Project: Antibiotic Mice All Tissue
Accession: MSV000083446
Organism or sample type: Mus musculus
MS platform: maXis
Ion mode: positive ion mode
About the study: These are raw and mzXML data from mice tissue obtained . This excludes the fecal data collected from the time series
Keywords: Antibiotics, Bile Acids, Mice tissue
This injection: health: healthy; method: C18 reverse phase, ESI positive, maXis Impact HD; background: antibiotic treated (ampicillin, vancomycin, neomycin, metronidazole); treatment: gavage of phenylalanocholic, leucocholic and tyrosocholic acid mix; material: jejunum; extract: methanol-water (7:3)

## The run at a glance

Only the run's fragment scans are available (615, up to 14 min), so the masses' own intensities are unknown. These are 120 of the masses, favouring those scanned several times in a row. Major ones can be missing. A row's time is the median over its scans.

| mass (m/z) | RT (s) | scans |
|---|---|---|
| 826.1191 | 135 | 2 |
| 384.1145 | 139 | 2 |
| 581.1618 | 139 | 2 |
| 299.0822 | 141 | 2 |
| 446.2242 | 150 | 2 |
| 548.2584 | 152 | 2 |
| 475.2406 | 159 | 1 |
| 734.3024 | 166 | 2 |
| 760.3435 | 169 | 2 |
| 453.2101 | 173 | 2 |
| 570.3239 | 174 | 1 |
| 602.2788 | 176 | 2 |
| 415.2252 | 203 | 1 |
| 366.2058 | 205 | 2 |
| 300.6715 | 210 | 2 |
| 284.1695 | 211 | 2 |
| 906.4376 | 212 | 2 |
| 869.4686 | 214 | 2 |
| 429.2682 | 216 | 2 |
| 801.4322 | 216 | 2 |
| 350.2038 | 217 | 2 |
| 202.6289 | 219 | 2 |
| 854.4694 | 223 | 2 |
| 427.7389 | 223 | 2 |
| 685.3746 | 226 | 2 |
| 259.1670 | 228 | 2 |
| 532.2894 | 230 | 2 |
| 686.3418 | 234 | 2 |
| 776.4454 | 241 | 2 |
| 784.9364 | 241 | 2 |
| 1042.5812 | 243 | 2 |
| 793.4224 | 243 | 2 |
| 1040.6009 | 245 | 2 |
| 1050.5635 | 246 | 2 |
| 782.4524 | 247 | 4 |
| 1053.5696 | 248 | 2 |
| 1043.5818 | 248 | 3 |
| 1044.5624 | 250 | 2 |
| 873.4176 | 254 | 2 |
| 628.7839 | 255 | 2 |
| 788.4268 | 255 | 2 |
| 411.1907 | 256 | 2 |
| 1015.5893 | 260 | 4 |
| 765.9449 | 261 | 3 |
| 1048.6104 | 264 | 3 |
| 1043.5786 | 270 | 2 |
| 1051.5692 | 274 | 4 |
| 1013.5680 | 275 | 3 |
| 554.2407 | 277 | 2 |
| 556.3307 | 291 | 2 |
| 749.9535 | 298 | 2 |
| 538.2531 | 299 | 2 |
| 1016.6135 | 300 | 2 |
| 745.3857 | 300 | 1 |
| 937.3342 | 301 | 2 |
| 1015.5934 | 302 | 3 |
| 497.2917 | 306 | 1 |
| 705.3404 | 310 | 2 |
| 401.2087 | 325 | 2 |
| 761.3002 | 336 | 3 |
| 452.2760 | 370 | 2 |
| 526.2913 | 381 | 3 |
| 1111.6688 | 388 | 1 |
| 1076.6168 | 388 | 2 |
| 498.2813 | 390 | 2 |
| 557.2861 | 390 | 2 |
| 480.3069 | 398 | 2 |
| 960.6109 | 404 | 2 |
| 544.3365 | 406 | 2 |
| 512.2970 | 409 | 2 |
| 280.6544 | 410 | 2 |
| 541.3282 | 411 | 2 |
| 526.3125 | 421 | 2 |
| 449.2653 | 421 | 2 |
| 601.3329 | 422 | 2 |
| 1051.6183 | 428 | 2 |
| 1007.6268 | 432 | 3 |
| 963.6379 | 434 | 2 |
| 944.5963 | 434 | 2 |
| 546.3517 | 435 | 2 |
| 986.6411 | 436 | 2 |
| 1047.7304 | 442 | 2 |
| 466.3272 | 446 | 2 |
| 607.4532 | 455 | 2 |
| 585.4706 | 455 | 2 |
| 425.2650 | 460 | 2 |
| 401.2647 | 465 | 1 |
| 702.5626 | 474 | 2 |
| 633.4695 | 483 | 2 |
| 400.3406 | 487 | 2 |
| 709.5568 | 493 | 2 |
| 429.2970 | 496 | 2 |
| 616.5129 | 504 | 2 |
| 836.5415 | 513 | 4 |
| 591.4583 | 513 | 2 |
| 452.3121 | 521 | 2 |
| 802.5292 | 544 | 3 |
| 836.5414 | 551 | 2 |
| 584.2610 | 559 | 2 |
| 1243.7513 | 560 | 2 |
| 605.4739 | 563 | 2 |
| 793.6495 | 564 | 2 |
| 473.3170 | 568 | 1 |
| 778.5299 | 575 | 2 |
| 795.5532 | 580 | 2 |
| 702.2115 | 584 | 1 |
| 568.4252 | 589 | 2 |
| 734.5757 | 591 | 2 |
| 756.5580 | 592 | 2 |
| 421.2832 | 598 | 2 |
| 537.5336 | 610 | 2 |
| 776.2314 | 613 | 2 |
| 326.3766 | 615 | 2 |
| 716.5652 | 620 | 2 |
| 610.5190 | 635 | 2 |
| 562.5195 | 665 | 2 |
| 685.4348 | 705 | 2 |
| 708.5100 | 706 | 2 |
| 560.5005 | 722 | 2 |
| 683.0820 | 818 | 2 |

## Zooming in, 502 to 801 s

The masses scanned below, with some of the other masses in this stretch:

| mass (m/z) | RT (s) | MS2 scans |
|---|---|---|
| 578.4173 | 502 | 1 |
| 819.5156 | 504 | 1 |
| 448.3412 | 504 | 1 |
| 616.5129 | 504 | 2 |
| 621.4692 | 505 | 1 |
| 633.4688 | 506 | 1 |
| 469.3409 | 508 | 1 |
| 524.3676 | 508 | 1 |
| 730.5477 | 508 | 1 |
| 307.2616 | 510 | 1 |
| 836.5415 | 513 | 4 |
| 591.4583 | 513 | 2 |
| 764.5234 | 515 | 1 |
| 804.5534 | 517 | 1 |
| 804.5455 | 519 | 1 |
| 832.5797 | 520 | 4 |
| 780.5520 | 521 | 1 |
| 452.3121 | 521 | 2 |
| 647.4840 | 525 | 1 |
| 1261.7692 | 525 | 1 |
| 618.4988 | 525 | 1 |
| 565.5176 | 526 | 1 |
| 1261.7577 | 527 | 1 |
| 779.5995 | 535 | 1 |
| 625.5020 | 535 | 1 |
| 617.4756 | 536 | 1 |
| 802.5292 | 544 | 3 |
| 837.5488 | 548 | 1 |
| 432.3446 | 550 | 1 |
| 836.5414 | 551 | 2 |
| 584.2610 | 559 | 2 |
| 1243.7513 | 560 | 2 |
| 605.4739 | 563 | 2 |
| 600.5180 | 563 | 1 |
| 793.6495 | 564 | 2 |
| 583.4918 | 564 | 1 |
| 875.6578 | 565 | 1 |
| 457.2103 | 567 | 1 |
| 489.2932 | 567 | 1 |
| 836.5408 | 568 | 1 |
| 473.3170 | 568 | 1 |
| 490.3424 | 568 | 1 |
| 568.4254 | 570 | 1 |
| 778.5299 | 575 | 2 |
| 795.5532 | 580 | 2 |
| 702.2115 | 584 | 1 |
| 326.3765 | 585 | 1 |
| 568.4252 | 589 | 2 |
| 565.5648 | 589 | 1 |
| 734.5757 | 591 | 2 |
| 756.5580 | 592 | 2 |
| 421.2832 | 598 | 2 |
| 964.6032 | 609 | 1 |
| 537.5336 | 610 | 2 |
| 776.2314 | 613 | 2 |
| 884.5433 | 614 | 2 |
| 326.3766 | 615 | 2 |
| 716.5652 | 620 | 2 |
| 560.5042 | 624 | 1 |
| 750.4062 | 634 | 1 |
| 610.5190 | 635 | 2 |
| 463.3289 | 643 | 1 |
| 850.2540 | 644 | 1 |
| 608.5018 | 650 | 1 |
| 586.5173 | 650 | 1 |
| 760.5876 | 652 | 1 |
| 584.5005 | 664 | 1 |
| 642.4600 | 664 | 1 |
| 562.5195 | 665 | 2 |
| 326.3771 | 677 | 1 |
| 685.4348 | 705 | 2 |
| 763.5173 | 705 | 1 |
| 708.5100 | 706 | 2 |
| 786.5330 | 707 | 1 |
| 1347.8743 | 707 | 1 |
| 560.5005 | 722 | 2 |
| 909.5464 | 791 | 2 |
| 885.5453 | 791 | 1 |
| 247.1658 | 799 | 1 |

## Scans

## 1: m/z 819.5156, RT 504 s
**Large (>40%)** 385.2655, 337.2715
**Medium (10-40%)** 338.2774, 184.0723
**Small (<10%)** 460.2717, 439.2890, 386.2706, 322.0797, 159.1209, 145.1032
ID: Composition C46H76O10P+; not identified further. This ion alone may not settle the call. (p = 0.94).
Peak assignments:
337.2715: C21H37O3+

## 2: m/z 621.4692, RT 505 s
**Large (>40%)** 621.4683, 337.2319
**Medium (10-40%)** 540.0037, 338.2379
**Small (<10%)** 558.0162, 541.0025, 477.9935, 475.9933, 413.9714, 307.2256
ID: Best ion formula, uncertain: C35H66NaO7+.
Peak assignments:
621.4683: C35H66NaO7+ (precursor)
337.2319: C18H34NaO4+

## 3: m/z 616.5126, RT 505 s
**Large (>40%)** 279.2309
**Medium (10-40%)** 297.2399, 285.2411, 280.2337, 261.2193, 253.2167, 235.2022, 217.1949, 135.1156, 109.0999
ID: Best ion formula, uncertain: C35H70NO7+.
Peak assignments:
297.2399: C18H33O3+
285.2411: C17H33O3+
279.2309: C18H31O2+
261.2193: C18H29O+
253.2167: C16H29O2+
217.1949: C16H25+
135.1156: C10H15+
109.0999: C8H13+

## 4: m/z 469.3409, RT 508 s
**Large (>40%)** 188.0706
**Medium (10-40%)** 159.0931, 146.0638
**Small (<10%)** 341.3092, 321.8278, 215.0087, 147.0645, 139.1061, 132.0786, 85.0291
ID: Probably FA 18:1 amide of tryptophan, C29H44N2O3, as [M+H]+. (p = 0.73).
Peak assignments:
188.0706: C11H10NO2+
85.0291: C4H5O2+

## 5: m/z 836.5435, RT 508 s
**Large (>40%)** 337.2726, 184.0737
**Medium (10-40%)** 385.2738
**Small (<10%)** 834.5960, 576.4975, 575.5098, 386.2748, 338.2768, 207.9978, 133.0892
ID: Lipid PS 40:6 (C46H78NO10P, [M+H]+); chains and positions are not fixed. (p = 0.91).
Peak assignments:
576.4975: C36H66NO4+
385.2738: C25H37O3+
337.2726: C21H37O3+
184.0737: C5H15NO4P+

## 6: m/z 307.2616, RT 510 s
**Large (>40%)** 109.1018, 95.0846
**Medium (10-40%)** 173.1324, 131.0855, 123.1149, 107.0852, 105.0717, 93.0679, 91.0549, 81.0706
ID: Composition C20H35O2+; not identified further. This scan alone may not settle the call. (p = 0.97).
Peak assignments:
131.0855: C10H11+
109.1018: C8H13+
107.0852: C8H11+
95.0846: C7H11+
91.0549: C7H7+
81.0706: C6H9+

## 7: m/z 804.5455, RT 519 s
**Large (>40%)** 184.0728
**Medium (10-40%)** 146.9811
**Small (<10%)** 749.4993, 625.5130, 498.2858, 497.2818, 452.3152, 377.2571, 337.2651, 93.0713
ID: Probably PC 38:7, C46H78NO8P, as [M+H]+. This scan alone may not settle the call. (p = 0.78).
Peak assignments:
184.0728: C5H15NO4P+

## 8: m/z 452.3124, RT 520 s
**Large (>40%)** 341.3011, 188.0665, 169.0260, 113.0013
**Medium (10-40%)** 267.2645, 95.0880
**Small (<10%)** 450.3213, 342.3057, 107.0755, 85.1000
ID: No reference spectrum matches. No confident formula. Small ions: 85.1000 C6H13+.

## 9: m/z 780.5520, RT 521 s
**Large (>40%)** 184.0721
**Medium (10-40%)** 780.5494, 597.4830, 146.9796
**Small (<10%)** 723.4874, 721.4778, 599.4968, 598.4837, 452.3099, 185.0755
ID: Best ion formula, uncertain: C42H80NNaO8P+. (p = 0.62). Class: Glycerophospholipids.
Peak assignments:
780.5494: C42H80NNaO8P+ (precursor)
721.4778: C39H71NaO8P+

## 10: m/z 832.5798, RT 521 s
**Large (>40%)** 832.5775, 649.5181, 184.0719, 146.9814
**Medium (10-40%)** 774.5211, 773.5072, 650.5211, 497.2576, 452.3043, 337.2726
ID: Probably PC 40:7, C48H82NO8P, as [M+H]+. (p = 0.77).
Peak assignments:
832.5775: C48H83NO8P+ (precursor)
774.5211: C45H75O8P+•
773.5072: C45H74O8P+
337.2726: C21H37O3+
184.0719: C5H15NO4P+

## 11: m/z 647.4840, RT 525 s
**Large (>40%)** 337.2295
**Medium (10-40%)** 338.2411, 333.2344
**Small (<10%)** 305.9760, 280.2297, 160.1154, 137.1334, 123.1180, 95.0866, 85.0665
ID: Best ion formula, uncertain: C37H68NaO7+. This ion alone may not settle the call. Some main peaks are unassigned, so the spectrum may be mixed.

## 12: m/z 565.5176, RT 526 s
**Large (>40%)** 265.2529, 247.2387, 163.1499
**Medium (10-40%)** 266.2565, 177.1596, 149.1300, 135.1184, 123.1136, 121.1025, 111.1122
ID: Best ion formula, uncertain: C36H69O4+. This scan alone may not settle the call. Some main peaks are unassigned, so the spectrum may be mixed.

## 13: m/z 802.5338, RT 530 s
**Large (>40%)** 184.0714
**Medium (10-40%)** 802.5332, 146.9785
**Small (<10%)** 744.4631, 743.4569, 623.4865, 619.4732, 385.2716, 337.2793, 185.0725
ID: Best ion formula, uncertain: C46H77NO8P+. (p = 0.76). Class: Glycerophospholipids.
Peak assignments:
802.5332: C46H77NO8P+ (precursor)
744.4631: C42H67NO8P+

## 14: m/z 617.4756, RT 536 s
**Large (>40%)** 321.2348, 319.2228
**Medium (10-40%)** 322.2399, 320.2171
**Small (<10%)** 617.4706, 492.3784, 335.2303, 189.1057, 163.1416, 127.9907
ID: C36H66NaO6+; most likely C36H66O6 as [M+Na]+. No structure assigned. This scan alone may not settle the call. (p = 0.72).
Peak assignments:
617.4706: C36H66NaO6+ (precursor)
319.2228: C18H32NaO3+

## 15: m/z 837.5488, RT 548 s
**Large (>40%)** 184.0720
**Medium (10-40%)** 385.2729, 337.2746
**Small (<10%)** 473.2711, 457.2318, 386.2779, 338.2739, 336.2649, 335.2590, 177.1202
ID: Best ion formula, uncertain: C46H79NO10P+. The selected precursor is its M+1 isotope peak. (p = 0.52)

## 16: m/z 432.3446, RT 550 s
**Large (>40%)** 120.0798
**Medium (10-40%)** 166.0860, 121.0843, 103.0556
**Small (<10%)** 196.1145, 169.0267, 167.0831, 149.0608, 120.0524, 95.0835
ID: C27H46NO3+; most likely C27H45NO3 as [M+H]+. No structure assigned. This scan alone may not settle the call. (p = 0.79).
Peak assignments:
166.0860: C9H12NO2+
120.0798: C8H10N+

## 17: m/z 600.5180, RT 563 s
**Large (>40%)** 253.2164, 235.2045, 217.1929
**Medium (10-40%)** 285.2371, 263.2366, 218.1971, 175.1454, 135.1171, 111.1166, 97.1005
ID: C35H70NO6+; most likely C35H66O6 as [M+NH4]+. No structure assigned. This scan alone may not settle the call. (p = 0.78).
Peak assignments:
263.2366: C18H31O+
253.2164: C16H29O2+
235.2045: C16H27O+
135.1171: C10H15+
111.1166: C8H15+
97.1005: C7H13+

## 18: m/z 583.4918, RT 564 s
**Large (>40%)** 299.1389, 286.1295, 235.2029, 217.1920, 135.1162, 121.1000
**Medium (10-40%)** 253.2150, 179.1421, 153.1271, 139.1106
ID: Comes out with scan 17, and together they fit one molecule, C35H66O6, as [M+NH4]+ there and [M+H]+ here. So this ion is probably C35H67O6+.

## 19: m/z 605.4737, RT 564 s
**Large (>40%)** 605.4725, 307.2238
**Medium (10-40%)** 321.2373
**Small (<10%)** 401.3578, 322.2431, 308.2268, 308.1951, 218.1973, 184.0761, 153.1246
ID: Elutes with scan 17, and the two masses fit one molecule, C35H66O6, as [M+NH4]+ there and [M+Na]+ here. The ion is then C35H66NaO6+.
Peak assignments:
605.4725: C35H66NaO6+ (precursor)
321.2373: C18H34NaO3+

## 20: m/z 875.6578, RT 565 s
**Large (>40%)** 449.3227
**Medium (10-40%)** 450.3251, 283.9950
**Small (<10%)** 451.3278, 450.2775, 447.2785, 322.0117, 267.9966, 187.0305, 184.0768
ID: Best ion formula, uncertain: C50H92NaO10+. This ion alone may not settle the call. (p = 0.60)

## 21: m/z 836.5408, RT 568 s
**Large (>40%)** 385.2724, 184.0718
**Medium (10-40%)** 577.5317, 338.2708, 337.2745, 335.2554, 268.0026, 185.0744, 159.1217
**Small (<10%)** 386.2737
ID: C46H79NO10P+; most likely C46H78NO10P as [M+H]+. No structure assigned. (p = 0.84). Class: Glycerophospholipids.
Peak assignments:
337.2745: C21H37O3+
335.2554: C21H35O3+
184.0718: C5H15NO4P+

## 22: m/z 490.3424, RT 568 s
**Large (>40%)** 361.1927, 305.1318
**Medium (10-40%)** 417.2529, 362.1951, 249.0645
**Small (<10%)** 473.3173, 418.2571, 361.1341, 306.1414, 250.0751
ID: Composition C29H49NO3P+; not identified further. This ion alone may not settle the call. (p = 0.94).
Peak assignments:
473.3173: C29H46O3P+
417.2529: C25H38O3P+
361.1927: C21H30O3P+

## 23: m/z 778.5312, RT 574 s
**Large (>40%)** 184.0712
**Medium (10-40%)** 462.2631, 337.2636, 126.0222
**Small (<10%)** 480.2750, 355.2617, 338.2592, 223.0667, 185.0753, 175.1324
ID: [M+H]+ of PC 36:6, C44H76NO8P (rule-based lipid annotation).
Peak assignments:
462.2631: C22H41NO7P+
175.1324: C9H19O3+

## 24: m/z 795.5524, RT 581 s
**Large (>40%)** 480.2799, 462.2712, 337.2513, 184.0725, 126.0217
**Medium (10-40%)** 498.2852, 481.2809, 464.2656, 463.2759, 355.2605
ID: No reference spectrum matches. No confident formula.

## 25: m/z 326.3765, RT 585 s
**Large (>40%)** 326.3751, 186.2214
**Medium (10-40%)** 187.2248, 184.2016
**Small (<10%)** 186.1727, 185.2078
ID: Composition C22H48N+; not identified further. (p = 1.00).
Peak assignments:
326.3751: C22H48N+ (precursor)
186.2214: C12H28N+

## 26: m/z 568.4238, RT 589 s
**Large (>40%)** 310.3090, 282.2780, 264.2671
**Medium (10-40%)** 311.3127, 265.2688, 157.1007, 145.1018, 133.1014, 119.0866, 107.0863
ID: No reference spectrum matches. No confident formula. Small ions: 157.1007 C12H13+, 145.1018 C11H13+, 133.1014 C10H13+, 107.0863 C8H11+.

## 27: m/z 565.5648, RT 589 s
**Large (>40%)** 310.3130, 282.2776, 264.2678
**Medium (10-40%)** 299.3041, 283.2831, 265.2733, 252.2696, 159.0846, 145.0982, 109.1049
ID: [M+H]+ of C36H72N2O2; a weak lead is N-[2-(hexadecanoylamino)ethyl]octadecanamide, CCCCCCCCCCCCCCCCCC(=O)NCCNC(=O)CCCCCCCCCCCCCCC or something close to it. (p = 0.61).
Peak assignments:
299.3041: C18H39N2O+
282.2776: C18H36NO+
264.2678: C18H34N+
252.2696: C17H34N+

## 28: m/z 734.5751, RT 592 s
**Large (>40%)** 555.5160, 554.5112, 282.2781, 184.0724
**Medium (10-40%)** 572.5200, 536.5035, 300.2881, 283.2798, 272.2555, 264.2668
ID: C40H79NO10, [M+H]+: HexCer 34:0;O4 or an isomer (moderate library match). Belongs to hexosylceramide.
Peak assignments:
572.5200: C34H70NO5+
554.5112: C34H68NO4+
536.5035: C34H66NO3+
300.2881: C18H38NO2+
282.2781: C18H36NO+
264.2668: C18H34N+

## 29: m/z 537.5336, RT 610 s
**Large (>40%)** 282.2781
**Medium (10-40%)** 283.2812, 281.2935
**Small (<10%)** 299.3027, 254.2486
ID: [M+H]+ of C34H68N2O2; a weak lead is N-[2-(hexadecanoylamino)ethyl]hexadecanamide, CCCCCCCCCCCCCCCC(=O)NCCNC(=O)CCCCCCCCCCCCCCC or something close to it. (p = 0.67).
Peak assignments:
282.2781: C18H36NO+
281.2935: C18H37N2+

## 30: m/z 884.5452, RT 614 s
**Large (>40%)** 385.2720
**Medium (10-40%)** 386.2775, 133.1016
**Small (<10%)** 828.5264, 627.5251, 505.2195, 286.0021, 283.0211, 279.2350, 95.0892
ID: Best ion formula, uncertain: C50H79NO10P+. (p = 0.80). Class: Glycerophospholipids.
Peak assignments:
133.1016: C10H13+

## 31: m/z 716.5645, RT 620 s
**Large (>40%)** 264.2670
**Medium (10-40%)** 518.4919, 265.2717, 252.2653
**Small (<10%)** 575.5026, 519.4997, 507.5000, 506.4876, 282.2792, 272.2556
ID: Tentatively the lipid HexCer 34:1;O3 (C40H77NO9, [M+H]+). (p = 0.70).
Peak assignments:
575.5026: C37H67O4+
518.4919: C34H64NO2+
282.2792: C18H36NO+
264.2670: C18H34N+

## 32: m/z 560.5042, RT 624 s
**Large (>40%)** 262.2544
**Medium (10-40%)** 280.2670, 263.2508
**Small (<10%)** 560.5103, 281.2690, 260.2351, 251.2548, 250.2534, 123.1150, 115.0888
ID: Best ion formula, uncertain: C36H66NO3+. This scan alone may not settle the call.

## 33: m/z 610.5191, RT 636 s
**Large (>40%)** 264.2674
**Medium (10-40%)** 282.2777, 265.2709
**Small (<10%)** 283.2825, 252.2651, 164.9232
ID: Tentatively the lipid Cer 40:7;O2 (C40H67NO3, [M+H]+). This scan alone may not settle the call. (p = 0.66).
Peak assignments:
282.2777: C18H36NO+
264.2674: C18H34N+

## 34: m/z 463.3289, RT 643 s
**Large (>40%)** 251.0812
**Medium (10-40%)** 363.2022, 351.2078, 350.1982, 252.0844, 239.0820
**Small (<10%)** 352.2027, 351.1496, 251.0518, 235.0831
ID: [M+H]+ of C30H42N2O2; a weak lead is 1,4-bis(octylamino)anthracene-9,10-dione, CCCCCCCCNc1ccc(NCCCCCCCC)c2c1C(=O)c1ccccc1C2=O or something close to it. (p = 0.52). Class: Anthracenes.
Peak assignments:
351.2078: C22H27N2O2+
350.1982: C22H26N2O2+•
251.0812: C15H11N2O2+
239.0820: C14H11N2O2+

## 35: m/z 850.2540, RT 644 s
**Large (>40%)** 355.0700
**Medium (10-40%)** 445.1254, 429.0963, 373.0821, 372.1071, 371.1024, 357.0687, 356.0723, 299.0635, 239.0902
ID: Reads as siloxane background ion. (p = 0.95)

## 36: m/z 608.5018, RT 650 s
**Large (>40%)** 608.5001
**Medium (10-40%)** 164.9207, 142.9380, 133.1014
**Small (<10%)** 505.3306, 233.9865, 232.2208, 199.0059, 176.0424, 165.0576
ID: Composition C38H67NNaO3+; not identified further. This ion alone may not settle the call.

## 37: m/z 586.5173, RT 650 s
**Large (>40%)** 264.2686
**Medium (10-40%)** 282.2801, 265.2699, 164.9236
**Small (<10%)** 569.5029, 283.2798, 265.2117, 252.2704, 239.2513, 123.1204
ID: Tentatively the lipid Cer 38:5;O2 (C38H67NO3, [M+H]+). This scan alone may not settle the call. (p = 0.51).
Peak assignments:
282.2801: C18H36NO+
264.2686: C18H34N+

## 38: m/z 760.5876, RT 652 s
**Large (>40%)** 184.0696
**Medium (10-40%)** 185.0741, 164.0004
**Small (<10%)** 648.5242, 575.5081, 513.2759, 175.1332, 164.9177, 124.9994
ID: Composition C42H83NO8P+; not identified further.

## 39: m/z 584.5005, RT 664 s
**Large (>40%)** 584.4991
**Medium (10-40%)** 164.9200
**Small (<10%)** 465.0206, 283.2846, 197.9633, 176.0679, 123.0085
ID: Composition C36H67NNaO3+; not identified further. This ion alone may not settle the call.

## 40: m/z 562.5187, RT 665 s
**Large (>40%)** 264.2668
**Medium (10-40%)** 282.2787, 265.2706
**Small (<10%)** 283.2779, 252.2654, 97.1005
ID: [M+H]+ of Cer 18:1;O2/18:2, C36H67NO3 (rule-based lipid annotation).
Peak assignments:
282.2787: C18H36NO+
264.2668: C18H34N+

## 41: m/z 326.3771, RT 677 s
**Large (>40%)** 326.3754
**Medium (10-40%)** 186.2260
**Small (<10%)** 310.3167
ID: Composition C22H48N+; not identified further. This scan alone may not settle the call.

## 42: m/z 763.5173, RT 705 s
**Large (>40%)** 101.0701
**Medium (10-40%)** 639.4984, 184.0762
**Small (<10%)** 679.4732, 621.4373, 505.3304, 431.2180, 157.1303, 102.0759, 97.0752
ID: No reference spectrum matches. No confident formula. Small ions: 101.0701 C4H9N2O+, 97.0752 C5H9N2+.

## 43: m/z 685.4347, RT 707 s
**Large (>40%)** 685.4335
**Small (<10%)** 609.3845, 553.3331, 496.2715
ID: Best ion formula, uncertain: C42H63NaO4P+. This ion alone may not settle the call.

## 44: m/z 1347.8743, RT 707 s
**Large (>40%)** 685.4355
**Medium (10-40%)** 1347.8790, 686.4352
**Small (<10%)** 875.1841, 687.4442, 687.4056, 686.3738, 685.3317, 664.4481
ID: Best ion formula, uncertain: C84H126NaO8P2+. This ion alone may not settle the call. Some main peaks are unassigned, so the spectrum may be mixed.

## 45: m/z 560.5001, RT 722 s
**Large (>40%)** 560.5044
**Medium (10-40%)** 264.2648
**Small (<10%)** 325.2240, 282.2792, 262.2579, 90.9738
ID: Tentatively the lipid Cer 34:1;O2 (C34H67NO3, [M+Na]+). (p = 0.57).
Peak assignments:
560.5044: C34H67NNaO3+ (precursor)
282.2792: C18H36NO+
264.2648: C16H35NNa+

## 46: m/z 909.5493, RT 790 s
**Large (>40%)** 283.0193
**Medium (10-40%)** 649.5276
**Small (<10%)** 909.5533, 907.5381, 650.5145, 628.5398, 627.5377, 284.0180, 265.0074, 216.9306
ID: C47H83NaO13P+; most likely C47H83O13P as [M+Na]+. No structure assigned. (p = 0.86). Class: Glycerophospholipids.
Peak assignments:
909.5533: C47H83NaO13P+ (precursor)
265.0074: C6H11NaO8P+

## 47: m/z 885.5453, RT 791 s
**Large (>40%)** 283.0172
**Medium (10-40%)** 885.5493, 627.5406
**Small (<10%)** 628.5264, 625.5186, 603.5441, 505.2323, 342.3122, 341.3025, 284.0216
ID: Probably PI 36:2, C45H83O13P, as [M+Na]+. (p = 0.89).
Peak assignments:
885.5493: C45H83NaO13P+ (precursor)
627.5406: C36H77NaO4P+
341.3025: C21H41O3+
283.0172: C6H13NaO9P+

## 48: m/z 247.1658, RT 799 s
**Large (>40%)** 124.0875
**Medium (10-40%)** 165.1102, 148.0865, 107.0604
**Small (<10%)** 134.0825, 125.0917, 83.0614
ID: Best ion formula, uncertain: C12H19N6+. (p = 0.74).
Peak assignments:
148.0865: C8H10N3+
124.0875: C6H10N3+
107.0604: C6H7N2+

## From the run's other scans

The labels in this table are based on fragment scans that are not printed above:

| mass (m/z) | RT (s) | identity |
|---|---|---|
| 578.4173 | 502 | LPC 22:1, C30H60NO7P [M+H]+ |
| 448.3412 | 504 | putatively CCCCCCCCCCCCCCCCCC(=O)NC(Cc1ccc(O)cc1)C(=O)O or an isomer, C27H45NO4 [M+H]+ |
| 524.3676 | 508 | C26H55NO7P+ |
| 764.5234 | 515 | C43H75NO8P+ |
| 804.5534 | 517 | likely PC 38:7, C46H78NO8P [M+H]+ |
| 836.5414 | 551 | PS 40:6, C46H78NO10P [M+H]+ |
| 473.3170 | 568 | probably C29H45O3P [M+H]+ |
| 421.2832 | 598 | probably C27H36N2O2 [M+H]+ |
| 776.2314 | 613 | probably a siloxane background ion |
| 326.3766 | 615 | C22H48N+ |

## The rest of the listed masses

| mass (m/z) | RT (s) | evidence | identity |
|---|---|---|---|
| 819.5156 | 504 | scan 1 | probably C46H76O10P+ |
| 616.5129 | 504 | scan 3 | tentatively C35H70NO7+ |
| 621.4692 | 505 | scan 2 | tentatively C35H66NaO7+ |
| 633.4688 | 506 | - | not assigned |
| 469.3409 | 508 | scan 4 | likely FA 18:1 amide of tryptophan, C29H44N2O3 [M+H]+ |
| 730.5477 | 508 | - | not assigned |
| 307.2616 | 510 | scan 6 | probably C20H35O2+ |
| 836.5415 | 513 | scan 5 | PS 40:6, C46H78NO10P [M+H]+ |
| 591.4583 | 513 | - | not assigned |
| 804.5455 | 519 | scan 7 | likely PC 38:7, C46H78NO8P [M+H]+ |
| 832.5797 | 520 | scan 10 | likely PC 40:7, C48H82NO8P [M+H]+ |
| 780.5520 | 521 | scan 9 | tentatively C42H80NNaO8P+ |
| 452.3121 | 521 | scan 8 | not assigned |
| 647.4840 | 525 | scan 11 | tentatively C37H68NaO7+ (the spectrum may be mixed) |
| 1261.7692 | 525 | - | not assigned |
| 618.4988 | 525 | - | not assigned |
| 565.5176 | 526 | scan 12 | tentatively C36H69O4+ (the spectrum may be mixed) |
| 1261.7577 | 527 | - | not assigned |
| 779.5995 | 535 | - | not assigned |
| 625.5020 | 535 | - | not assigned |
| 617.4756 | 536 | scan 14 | probably C36H66O6 [M+Na]+ |
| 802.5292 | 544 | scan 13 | tentatively C46H77NO8P+ |
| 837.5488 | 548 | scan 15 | perhaps an isotope peak of C46H79NO10P+ |
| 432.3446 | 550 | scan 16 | probably C27H45NO3 [M+H]+ |
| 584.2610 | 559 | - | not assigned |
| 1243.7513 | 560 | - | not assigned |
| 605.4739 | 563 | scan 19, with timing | probably [M+Na]+ of the molecule that gives 600.5180 (C35H66O6) |
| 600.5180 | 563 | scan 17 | probably C35H66O6 [M+NH4]+ |
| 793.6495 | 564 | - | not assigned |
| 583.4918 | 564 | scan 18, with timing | probably [M+H]+ of the molecule that gives 600.5180 (C35H66O6) |
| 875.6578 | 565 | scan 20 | tentatively C50H92NaO10+ |
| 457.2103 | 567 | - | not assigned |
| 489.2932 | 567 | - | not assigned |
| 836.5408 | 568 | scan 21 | probably C46H78NO10P [M+H]+ |
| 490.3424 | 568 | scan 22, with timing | probably [M+NH4]+ of the molecule that gives 473.3170 (C29H45O3P) |
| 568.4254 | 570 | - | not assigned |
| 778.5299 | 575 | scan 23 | PC 36:6, C44H76NO8P [M+H]+ |
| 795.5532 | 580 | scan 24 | not assigned |
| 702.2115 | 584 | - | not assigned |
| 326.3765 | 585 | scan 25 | C22H48N+ |
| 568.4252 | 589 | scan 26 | not assigned |
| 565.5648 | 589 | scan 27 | tentatively N-[2-(hexadecanoylamino)ethyl]octadecanamide or an isomer, C36H72N2O2 [M+H]+, usually a lab contaminant |
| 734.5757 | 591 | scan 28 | tentatively HexCer 34:0;O4 or an isomer, C40H79NO10 [M+H]+ |
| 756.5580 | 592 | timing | probably [M+Na]+ of the molecule that gives 734.5757 (tentatively HexCer 34:0;O4 or an isomer) |
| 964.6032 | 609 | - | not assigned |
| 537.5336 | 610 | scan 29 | tentatively N-[2-(hexadecanoylamino)ethyl]hexadecanamide or an isomer, C34H68N2O2 [M+H]+, usually a lab contaminant |
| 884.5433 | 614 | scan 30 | tentatively C50H79NO10P+ |
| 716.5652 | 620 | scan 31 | tentatively HexCer 34:1;O3, C40H77NO9 [M+H]+ |
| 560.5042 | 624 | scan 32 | tentatively C36H66NO3+ |
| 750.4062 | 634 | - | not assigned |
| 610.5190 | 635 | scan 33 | tentatively Cer 40:7;O2, C40H67NO3 [M+H]+ |
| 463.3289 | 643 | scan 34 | tentatively 1,4-bis(octylamino)anthracene-9,10-dione or an isomer, C30H42N2O2 [M+H]+, usually a lab contaminant |
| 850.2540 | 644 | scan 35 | probably a siloxane background ion |
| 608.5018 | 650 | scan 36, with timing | probably [M+Na]+ of the molecule that gives 586.5173 (tentatively Cer 38:5;O2) |
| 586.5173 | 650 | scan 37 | tentatively Cer 38:5;O2, C38H67NO3 [M+H]+ |
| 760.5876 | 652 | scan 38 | probably C42H83NO8P+ |
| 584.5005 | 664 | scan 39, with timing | probably [M+Na]+ of the molecule that gives 562.5195 (Cer 18:1;O2/18:2) |
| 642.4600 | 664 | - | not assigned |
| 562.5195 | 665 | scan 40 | Cer 18:1;O2/18:2, C36H67NO3 [M+H]+ |
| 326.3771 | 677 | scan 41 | probably C22H48N+ |
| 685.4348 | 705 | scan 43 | tentatively C42H63NaO4P+ |
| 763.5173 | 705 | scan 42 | not assigned |
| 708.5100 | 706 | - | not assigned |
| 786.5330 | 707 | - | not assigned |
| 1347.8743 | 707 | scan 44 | tentatively C84H126NaO8P2+ (the spectrum may be mixed) |
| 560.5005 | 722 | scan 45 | tentatively Cer 34:1;O2, C34H67NO3 [M+Na]+ |
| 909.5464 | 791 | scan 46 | probably C47H83O13P [M+Na]+ |
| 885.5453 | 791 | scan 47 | likely PI 36:2, C45H83O13P [M+Na]+ |
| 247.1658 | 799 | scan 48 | tentatively C12H19N6+ |

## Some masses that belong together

- At 563 s, 3 masses probably come from one molecule, C35H66O6: 600.5180 [M+NH4]+, 583.4918 [M+H]+ and 605.4739 [M+Na]+.
- At 568 s, 2 masses probably come from one molecule, C29H45O3P: 473.3170 [M+H]+ and 490.3424 [M+NH4]+.
- At 591 s, 2 masses probably come from one molecule, tentatively HexCer 34:0;O4 or an isomer (C40H79NO10): 734.5757 [M+H]+ and 756.5580 [M+Na]+.
- At 650 s, 2 masses probably come from one molecule, tentatively Cer 38:5;O2 (C38H67NO3): 586.5173 [M+H]+ and 608.5018 [M+Na]+.
- At 665 s, 2 masses probably come from one molecule, Cer 18:1;O2/18:2 (C36H67NO3): 562.5195 [M+H]+ and 584.5005 [M+Na]+.